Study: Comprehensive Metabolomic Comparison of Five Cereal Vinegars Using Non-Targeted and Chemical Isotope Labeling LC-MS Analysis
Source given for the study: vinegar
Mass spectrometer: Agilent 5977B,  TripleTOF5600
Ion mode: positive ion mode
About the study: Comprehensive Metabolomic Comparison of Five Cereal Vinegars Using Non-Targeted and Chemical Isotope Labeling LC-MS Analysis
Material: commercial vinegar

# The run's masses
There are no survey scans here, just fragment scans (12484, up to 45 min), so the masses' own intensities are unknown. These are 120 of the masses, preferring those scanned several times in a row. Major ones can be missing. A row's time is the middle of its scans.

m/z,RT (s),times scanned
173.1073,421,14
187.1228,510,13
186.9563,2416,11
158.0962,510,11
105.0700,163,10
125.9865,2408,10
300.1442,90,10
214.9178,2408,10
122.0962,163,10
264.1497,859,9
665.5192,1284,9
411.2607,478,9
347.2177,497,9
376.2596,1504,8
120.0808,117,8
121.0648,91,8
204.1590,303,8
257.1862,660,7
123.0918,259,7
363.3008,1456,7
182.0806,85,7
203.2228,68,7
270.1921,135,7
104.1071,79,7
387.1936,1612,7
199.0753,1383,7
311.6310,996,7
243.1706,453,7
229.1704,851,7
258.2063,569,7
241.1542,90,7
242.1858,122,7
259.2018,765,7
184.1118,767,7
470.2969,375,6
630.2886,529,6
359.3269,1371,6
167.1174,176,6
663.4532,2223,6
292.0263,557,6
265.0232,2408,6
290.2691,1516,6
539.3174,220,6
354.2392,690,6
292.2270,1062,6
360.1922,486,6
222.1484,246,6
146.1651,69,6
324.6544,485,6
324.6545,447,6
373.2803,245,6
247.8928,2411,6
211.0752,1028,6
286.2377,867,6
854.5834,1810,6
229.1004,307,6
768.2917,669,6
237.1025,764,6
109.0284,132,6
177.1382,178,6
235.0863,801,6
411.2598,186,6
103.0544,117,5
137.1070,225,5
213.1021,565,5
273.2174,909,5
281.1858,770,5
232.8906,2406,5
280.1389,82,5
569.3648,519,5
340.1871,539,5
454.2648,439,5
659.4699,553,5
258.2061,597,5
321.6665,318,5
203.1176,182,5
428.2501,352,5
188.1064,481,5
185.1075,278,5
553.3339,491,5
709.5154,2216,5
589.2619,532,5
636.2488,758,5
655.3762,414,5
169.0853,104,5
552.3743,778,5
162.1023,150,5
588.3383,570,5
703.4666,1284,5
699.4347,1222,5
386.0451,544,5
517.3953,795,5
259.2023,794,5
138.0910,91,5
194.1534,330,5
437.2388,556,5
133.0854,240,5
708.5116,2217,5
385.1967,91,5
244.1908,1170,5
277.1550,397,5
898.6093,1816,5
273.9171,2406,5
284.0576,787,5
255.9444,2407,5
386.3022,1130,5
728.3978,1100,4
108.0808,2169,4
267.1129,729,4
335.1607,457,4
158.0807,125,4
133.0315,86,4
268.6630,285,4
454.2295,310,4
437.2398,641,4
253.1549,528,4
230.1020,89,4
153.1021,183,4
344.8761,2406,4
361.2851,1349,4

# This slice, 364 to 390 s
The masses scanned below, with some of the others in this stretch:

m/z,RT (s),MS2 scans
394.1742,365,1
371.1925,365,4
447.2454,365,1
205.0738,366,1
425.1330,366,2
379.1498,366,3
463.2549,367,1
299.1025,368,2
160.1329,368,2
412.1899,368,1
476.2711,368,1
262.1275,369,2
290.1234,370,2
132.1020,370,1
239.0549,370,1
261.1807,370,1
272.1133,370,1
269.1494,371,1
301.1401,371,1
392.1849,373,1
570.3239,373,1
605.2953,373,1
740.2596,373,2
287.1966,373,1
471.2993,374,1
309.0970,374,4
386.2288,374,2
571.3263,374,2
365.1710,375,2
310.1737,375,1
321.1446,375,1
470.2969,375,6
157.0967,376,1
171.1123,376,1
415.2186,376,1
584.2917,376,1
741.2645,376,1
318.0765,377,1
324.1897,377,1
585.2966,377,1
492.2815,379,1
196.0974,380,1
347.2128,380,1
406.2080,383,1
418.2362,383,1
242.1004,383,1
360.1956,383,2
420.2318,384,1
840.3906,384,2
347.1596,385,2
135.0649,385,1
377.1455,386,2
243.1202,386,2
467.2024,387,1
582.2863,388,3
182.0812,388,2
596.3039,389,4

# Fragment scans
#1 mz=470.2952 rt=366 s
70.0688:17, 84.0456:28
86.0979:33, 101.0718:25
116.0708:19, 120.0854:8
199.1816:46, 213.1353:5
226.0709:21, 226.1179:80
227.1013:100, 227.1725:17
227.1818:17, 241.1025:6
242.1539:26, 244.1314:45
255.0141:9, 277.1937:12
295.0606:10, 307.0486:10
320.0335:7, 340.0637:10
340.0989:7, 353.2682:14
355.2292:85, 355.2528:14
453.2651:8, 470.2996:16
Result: Likely formula C22H39N5O6 ([M+H]+, ion C22H40N5O6+). (p = 0.86).
Fragment ions:
  84.0456 = C4H6NO+
  101.0718 = C4H9N2O+
  116.0708 = C5H10NO2+
  199.1816 = C11H23N2O+
  213.1353 = C9H17N4O2+
  226.1179 = C10H16N3O3+
  241.1025 = C19H13+
  242.1539 = C16H20NO+
  355.2528 = C14H35N4O6+ (loss of C8H5N)
  470.2996 = C22H40N5O6+ (precursor)

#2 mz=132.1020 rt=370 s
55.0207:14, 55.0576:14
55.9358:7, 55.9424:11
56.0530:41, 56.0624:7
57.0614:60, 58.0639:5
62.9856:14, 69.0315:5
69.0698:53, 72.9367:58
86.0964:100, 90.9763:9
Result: Ion formula C6H14NO2+; adduct and structure open. May be an in-source fragment. Much of the strong signal is not assigned to this ion.

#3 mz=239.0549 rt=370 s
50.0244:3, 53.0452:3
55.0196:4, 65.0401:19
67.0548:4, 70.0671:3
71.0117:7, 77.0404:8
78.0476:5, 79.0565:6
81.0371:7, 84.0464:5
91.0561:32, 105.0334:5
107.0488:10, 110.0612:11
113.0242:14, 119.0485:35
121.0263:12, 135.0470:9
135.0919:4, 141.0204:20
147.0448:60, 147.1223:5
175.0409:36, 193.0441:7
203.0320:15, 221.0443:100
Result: Ion formula C11H11O6+; adduct and structure open. Another ion of the same compound would help confirm this. (p = 0.94).
Fragment ions:
  71.0117 = C3H3O2+ (loss of C8H8O4)
  105.0334 = C7H5O+ (loss of C4H6O5)
  107.0488 = C7H7O+ (loss of C4H4O5)
  113.0242 = C5H5O3+ (loss of C6H6O3)
  119.0485 = C8H7O+ (loss of C3H4O5)
  147.0448 = C9H7O2+ (loss of C2H4O4)
  221.0443 = C11H9O5+ (loss of H2O)

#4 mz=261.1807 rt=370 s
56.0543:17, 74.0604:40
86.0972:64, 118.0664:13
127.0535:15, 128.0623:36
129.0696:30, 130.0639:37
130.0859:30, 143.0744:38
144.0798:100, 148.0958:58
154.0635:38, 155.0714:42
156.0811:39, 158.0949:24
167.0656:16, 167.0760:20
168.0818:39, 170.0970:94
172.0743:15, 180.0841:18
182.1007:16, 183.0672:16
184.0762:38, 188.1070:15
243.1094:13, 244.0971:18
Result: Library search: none. Candidate ion formulas, none certain: C12H25N2O4+, score 0.21. By mass alone: 148.0958 C6H14NO3+, 86.0972 C5H12N+, 74.0604 C3H8NO+.

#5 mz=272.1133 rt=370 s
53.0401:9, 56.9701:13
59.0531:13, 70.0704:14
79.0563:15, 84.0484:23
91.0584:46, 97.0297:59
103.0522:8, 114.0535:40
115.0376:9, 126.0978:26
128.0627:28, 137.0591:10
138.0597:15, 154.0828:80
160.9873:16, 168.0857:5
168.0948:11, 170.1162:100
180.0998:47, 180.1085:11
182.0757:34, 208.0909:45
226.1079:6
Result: Ion formula C12H18NO6+; adduct and structure open. Another ion of the same compound would help confirm this.

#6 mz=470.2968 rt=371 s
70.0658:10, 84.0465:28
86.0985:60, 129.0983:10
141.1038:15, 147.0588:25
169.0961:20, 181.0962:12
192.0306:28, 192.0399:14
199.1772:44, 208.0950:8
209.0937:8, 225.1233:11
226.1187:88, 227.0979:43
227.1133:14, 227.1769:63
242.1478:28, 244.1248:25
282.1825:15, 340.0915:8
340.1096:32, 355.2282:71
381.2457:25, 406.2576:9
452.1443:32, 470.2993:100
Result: Likely formula C22H39N5O6 ([M+H]+, ion C22H40N5O6+). (p = 0.84).
Fragment ions:
  70.0658 = C4H8N+
  181.0962 = C9H13N2O2+
  192.0399 = C8H6N3O3+
  209.0937 = C10H13N2O3+
  225.1233 = C11H17N2O3+
  226.1187 = C10H16N3O3+
  227.0979 = C5H15N4O6+
  227.1133 = C9H15N4O3+
  227.1769 = C12H23N2O2+
  242.1478 = C6H20N5O5+
  244.1248 = C5H18N5O6+
  355.2282 = C21H29N3O2+•
  470.2993 = C22H40N5O6+ (precursor)

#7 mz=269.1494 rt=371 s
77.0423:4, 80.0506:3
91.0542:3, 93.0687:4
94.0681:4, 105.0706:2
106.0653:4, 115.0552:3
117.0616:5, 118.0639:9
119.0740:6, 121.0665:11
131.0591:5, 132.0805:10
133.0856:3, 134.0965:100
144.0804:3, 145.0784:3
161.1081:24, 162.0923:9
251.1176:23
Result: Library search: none. Candidate ion formulas, none certain: C13H21N2O4+, score 0.37. By mass alone: 134.0965 C9H12N+, 132.0805 C9H10N+.

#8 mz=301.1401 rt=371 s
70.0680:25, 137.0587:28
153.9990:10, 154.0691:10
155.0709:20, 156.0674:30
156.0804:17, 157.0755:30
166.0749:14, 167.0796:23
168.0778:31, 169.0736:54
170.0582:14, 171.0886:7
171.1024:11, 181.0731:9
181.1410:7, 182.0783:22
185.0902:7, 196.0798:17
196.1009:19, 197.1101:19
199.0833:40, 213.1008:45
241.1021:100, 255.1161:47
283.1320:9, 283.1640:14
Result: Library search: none. Formula: undetermined. By mass alone: 156.0804 C11H10N+, 155.0709 C8H11O3+.

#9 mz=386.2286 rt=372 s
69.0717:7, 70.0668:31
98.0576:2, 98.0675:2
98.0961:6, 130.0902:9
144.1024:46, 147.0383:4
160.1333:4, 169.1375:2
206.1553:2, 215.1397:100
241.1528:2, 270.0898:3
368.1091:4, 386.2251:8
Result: Likely formula C18H31N3O6 ([M+H]+, ion C18H32N3O6+). This scan alone may not settle the call. (p = 0.80).
Fragment ions:
  98.0961 = C6H12N+
  144.1024 = C7H14NO2+
  215.1397 = C10H19N2O3+ (loss of C8H13NO3)
  386.2251 = C18H32N3O6+ (precursor)

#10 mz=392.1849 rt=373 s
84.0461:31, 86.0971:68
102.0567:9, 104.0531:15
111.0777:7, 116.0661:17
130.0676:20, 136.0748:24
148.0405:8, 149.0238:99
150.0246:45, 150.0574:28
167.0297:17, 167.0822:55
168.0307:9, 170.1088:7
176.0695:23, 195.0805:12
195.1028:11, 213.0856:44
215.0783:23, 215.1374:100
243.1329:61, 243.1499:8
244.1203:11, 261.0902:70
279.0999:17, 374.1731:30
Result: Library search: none. Candidate ion formulas, none certain: C16H30N3O6S+, score 0.28. Precursor loses H2O to 374.1731. By mass alone: 86.0971 C5H12N+. Commonly read as 86.0971 (leucine or isoleucine immonium), though other structures fit.

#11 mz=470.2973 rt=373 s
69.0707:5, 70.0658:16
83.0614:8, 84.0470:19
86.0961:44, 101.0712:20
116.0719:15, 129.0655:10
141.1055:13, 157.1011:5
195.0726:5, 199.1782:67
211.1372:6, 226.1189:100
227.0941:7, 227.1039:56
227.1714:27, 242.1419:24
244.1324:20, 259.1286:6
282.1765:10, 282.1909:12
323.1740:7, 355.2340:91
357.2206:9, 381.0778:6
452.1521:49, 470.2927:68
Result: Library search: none. Formula: undetermined. By mass alone: 129.0655 C5H9N2O2+, 101.0712 C4H9N2O+, 86.0961 C5H12N+, 83.0614 C4H7N2+, 70.0658 C4H8N+, 69.0707 C5H9+. Commonly read as 86.0961 (leucine or isoleucine immonium), 70.0658 (proline immonium), though other structures fit.

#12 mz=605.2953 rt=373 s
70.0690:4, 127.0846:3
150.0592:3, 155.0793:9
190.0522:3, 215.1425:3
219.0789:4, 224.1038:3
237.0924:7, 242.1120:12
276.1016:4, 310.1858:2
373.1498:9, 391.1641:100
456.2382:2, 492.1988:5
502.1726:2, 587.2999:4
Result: Likely formula C25H44N6O9S ([M+H]+, ion C25H45N6O9S+). (p = 0.78).
Fragment ions:
  391.1641 = C15H27N4O6S+
  492.1988 = C20H34N3O9S+ (loss of C5H11N3)

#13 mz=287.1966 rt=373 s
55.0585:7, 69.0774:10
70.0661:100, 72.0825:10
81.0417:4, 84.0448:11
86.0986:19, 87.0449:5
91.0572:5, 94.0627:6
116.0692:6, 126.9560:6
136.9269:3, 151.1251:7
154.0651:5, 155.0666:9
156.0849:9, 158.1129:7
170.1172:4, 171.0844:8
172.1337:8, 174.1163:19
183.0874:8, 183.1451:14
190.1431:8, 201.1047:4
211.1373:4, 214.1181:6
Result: Likely formula C14H26N2O4 ([M+H]+, ion C14H27N2O4+). (p = 0.78). Likely class: Carboxylic acids and derivatives.
Fragment ions:
  70.0661 = C4H8N+
  84.0448 = C4H6NO+
  87.0449 = C4H7O2+
  154.0651 = C11H8N+
  172.1337 = C9H18NO2+ (loss of C5H9NO2)
  174.1163 = C11H14N2+•
  190.1431 = C9H20NO3+ (loss of C5H7NO)

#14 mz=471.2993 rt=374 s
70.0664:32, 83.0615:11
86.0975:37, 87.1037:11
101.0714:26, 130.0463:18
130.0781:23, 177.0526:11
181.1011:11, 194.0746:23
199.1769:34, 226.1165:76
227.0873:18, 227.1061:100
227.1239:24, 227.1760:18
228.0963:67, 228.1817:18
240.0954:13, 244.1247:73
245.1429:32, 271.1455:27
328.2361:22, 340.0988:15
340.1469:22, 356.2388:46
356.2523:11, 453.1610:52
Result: Likely formula C22H39N5O6 ([M+H]+, ion C22H40N5O6+). The selected precursor is its M+1 isotope peak. (p = 0.79)

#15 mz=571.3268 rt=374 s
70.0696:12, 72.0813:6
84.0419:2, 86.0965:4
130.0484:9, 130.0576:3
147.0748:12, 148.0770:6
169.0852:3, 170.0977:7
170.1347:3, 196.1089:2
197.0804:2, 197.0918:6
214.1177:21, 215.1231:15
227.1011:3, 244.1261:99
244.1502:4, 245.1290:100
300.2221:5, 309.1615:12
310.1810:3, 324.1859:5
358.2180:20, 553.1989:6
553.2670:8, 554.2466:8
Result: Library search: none. Formula: undetermined. By mass alone: 170.0977 C12H12N+, 72.0813 C4H10N+.

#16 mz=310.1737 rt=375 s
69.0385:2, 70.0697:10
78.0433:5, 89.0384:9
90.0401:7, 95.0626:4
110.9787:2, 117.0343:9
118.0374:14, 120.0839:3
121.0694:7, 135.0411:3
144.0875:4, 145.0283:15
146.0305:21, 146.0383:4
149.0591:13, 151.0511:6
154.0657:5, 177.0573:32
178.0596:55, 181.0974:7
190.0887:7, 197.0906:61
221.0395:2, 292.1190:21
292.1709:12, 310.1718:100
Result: Likely formula C13H25N3O4 ([M+Na]+, ion C13H25N3NaO4+). (p = 0.93). Likely class: Carboxylic acids and derivatives. Another ion of the same compound would help confirm this.
Fragment ions:
  89.0384 = C7H5+
  117.0343 = C8H5O+
  118.0374 = C4H5N3Na+ (loss of C9H20O4)
  145.0283 = C9H5O2+
  149.0591 = C9H9O2+
  154.0657 = C11H8N+
  178.0596 = C6H9N3NaO2+ (loss of C7H16O2)
  197.0906 = C7H14N2NaO3+ (loss of C6H11NO)
  310.1718 = C13H25N3NaO4+ (precursor)

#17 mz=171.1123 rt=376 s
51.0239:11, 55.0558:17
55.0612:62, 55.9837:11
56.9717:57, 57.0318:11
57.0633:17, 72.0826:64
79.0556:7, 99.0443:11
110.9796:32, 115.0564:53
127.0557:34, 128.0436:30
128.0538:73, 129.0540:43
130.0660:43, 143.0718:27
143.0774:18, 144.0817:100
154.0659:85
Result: Best ion formula, uncertain: C8H15N2O2+. May be an in-source fragment. Much of the strong signal is not assigned to this ion.

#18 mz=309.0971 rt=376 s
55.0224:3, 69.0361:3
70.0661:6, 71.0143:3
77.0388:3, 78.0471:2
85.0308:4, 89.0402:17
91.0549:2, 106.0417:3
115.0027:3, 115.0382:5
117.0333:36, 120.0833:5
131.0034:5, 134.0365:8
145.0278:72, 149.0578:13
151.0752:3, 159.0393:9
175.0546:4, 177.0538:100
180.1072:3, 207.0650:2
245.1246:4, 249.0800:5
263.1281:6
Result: Ion formula C15H17O7+; adduct and structure open. (p = 0.99). Likely class: Cinnamic acids and derivatives. May be an in-source fragment.
Fragment ions:
  115.0382 = C5H7O3+ (loss of C10H10O4)
  117.0333 = C8H5O+ (loss of C7H12O6)
  145.0278 = C9H5O2+ (loss of C6H12O5)
  177.0538 = C10H9O3+ (loss of C5H8O4)

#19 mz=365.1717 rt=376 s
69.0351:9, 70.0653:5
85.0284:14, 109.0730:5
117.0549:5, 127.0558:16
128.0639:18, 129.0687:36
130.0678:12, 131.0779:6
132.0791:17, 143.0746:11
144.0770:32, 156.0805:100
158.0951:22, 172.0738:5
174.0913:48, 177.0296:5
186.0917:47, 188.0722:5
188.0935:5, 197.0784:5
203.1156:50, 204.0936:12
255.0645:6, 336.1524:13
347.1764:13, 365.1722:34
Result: Likely formula C18H24N2O6 ([M+H]+, ion C18H25N2O6+). (p = 0.94).
Fragment ions:
  70.0653 = C4H8N+
  85.0284 = C4H5O2+
  117.0549 = C5H9O3+
  129.0687 = C10H9+
  156.0805 = C11H10N+
  174.0913 = C11H12NO+ (loss of C7H13NO5)
  177.0296 = C8H5N2O3+ (loss of C10H20O3)
  186.0917 = C12H12NO+ (loss of C6H13NO5)
  197.0784 = C5H13N2O6+ (loss of C13H12)
  204.0936 = C16H12+•
  255.0645 = C15H11O4+
  365.1722 = C18H25N2O6+ (precursor)

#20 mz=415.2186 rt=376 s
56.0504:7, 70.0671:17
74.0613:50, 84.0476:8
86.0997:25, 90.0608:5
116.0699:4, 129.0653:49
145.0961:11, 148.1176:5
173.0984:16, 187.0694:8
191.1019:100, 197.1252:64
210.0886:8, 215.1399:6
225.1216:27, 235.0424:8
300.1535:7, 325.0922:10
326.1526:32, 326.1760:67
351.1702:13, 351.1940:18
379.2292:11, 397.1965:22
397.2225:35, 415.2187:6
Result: Best ion formula, uncertain: C18H31N4O7+. (p = 0.64).
Fragment ions:
  56.0504 = C3H6N+
  116.0699 = C5H10NO2+
  129.0653 = C5H9N2O2+
  145.0961 = C6H13N2O2+
  191.1019 = C7H15N2O4+
  197.1252 = C5H17N4O4+
  215.1399 = C10H19N2O3+
  300.1535 = C13H22N3O5+ (loss of C5H9NO2)
  326.1760 = C18H22N4O2+•
  415.2187 = C18H31N4O7+ (precursor)

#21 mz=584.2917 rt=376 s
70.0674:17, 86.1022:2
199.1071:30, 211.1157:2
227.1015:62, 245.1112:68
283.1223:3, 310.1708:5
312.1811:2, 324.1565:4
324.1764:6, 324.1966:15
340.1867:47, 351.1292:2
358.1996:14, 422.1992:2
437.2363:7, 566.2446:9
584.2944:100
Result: Likely formula C26H41N5O10 ([M+H]+, ion C26H42N5O10+). (p = 0.92). Likely class: Polypeptides.
Fragment ions:
  199.1071 = C9H15N2O3+
  245.1112 = C8H15N5O4+•
  283.1223 = C20H15N2+
  310.1708 = C10H24N5O6+
  324.1565 = C15H22N3O5+
  324.1764 = C12H26N3O7+
  324.1966 = C21H26NO2+
  340.1867 = C16H26N3O5+
  584.2944 = C26H42N5O10+ (precursor)

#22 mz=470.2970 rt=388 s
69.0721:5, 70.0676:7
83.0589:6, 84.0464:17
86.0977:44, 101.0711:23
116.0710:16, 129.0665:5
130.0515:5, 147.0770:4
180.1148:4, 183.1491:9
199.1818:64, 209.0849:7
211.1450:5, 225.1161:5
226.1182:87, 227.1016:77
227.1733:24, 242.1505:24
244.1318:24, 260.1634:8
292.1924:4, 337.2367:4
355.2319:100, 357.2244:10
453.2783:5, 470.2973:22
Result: Likely formula C22H39N5O6 ([M+H]+, ion C22H40N5O6+). (p = 0.88).
Fragment ions:
  101.0711 = C4H9N2O+
  116.0710 = C5H10NO2+
  129.0665 = C5H9N2O2+
  183.1491 = C10H19N2O+
  199.1818 = C11H23N2O+
  211.1450 = C11H19N2O2+
  226.1182 = C10H16N3O3+
  227.1016 = C10H15N2O4+
  242.1505 = C11H20N3O3+
  260.1634 = C16H22NO2+
  355.2319 = C17H31N4O4+ (loss of C5H9NO2)
  470.2973 = C22H40N5O6+ (precursor)

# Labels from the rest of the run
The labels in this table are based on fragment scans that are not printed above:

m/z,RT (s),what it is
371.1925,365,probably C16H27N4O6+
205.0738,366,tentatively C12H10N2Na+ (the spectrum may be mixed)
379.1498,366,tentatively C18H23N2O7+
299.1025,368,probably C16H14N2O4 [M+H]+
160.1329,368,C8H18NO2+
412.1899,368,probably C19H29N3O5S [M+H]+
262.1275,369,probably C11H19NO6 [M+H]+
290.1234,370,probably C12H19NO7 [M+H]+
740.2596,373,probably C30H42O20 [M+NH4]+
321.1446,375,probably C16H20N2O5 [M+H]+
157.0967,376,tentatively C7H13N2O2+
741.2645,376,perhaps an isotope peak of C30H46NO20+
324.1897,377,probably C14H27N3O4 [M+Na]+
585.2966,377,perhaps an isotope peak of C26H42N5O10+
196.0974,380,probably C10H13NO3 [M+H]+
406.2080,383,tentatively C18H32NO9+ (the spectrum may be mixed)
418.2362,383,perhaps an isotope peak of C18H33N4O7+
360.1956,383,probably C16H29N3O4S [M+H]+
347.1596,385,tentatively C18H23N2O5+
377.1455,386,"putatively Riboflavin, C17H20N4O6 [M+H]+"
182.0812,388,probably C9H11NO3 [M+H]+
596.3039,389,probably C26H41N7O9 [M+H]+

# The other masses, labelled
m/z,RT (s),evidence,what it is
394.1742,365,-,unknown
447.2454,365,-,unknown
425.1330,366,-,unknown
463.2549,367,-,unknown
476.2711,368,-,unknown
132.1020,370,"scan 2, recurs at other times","probably C6H14NO2+ (the spectrum may be mixed) (perhaps background, or a peak's tail)"
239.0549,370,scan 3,probably C11H11O6+
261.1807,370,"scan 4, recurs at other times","unknown (perhaps background, or a peak's tail)"
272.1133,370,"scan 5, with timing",probably [M+H-H2O]+ of the molecule that gives 290.1234 (C12H19NO7)
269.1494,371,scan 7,unknown
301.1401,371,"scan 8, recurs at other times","unknown (perhaps background, or a peak's tail)"
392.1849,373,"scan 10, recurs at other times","unknown (perhaps background, or a peak's tail)"
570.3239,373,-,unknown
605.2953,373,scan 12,probably C25H44N6O9S [M+H]+
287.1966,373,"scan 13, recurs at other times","probably C14H26N2O4 [M+H]+ (perhaps background, or a peak's tail)"
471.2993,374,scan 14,perhaps an isotope peak of C22H40N5O6+
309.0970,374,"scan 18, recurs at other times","C15H17O7+ (perhaps background, or a peak's tail)"
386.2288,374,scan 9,probably C18H31N3O6 [M+H]+
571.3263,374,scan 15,unknown
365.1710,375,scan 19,probably C18H24N2O6 [M+H]+
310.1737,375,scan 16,probably C13H25N3O4 [M+Na]+
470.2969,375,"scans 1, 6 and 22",probably C22H39N5O6 [M+H]+
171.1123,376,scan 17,tentatively C8H15N2O2+ (the spectrum may be mixed)
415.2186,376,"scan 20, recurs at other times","tentatively C18H31N4O7+ (perhaps background, or a peak's tail)"
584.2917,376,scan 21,probably C26H41N5O10 [M+H]+
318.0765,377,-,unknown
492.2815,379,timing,probably [M+Na]+ of the molecule that gives 470.2969 (C22H39N5O6)
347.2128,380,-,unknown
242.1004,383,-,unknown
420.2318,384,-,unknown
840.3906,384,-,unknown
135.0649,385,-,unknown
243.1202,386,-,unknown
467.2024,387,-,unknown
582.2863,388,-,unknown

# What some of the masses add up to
- At 370 s, 2 masses probably come from one molecule, C12H19NO7: 290.1234 [M+H]+ and 272.1133 [M+H-H2O]+.
- At 375 s, 2 masses probably come from one molecule, C22H39N5O6: 470.2969 [M+H]+ and 492.2815 [M+Na]+.